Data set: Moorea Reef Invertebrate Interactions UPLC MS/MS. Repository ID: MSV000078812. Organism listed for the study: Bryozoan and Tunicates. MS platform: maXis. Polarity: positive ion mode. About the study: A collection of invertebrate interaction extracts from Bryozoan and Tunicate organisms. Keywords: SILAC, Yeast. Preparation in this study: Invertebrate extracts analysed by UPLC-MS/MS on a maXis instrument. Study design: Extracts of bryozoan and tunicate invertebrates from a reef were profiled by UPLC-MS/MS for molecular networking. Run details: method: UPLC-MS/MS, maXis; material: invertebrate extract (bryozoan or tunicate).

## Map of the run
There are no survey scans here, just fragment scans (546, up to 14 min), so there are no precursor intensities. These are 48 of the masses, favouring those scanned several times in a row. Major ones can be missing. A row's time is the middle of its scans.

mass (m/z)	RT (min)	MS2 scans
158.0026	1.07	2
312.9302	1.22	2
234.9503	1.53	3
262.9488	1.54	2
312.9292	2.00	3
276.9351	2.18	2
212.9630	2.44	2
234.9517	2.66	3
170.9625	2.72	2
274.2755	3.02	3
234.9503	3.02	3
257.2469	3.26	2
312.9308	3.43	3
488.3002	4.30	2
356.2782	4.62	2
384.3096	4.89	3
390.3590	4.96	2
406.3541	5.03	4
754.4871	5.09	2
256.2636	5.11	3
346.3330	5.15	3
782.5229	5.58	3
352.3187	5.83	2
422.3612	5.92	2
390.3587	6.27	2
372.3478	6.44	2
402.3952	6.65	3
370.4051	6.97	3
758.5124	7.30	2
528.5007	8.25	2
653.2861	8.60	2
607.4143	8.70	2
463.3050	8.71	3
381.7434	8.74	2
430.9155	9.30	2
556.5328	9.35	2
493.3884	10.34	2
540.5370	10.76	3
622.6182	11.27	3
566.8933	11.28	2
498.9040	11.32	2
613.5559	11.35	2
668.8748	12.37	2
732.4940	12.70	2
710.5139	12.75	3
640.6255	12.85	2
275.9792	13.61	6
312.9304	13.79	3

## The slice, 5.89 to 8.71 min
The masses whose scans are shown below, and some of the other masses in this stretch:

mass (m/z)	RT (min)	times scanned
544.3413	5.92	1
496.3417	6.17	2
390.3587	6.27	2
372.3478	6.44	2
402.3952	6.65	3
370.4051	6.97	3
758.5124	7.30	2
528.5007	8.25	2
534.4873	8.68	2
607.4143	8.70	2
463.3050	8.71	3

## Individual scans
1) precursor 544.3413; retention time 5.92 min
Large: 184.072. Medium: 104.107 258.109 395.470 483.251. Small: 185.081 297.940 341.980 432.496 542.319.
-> Ion formula C28H51NO7P+; adduct and structure open. Confidence 0.96. Class: Glycerophospholipids.

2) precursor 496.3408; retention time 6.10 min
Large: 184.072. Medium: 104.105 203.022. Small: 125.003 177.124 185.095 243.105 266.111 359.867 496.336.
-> Ion formula C24H51NO7P+; adduct and structure open. Confidence 0.96. Class: Glycerophospholipids.

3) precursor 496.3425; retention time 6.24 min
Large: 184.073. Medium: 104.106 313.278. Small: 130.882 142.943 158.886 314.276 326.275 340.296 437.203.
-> Ion formula C24H51NO7P+; adduct and structure open. Confidence 0.91. Class: Glycerophospholipids.

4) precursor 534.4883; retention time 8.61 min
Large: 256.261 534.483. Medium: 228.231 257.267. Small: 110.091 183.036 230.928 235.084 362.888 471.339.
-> Ion formula C32H65NNaO3+; adduct and structure open. Another ion of the same compound would help confirm this. Confidence 0.90.

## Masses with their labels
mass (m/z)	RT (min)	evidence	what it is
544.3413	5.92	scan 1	C28H51NO7P+
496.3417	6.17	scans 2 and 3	C24H51NO7P+
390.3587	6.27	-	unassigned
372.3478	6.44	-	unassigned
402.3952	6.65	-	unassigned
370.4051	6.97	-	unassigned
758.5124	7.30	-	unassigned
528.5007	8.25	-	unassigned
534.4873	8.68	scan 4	probably C32H65NNaO3+
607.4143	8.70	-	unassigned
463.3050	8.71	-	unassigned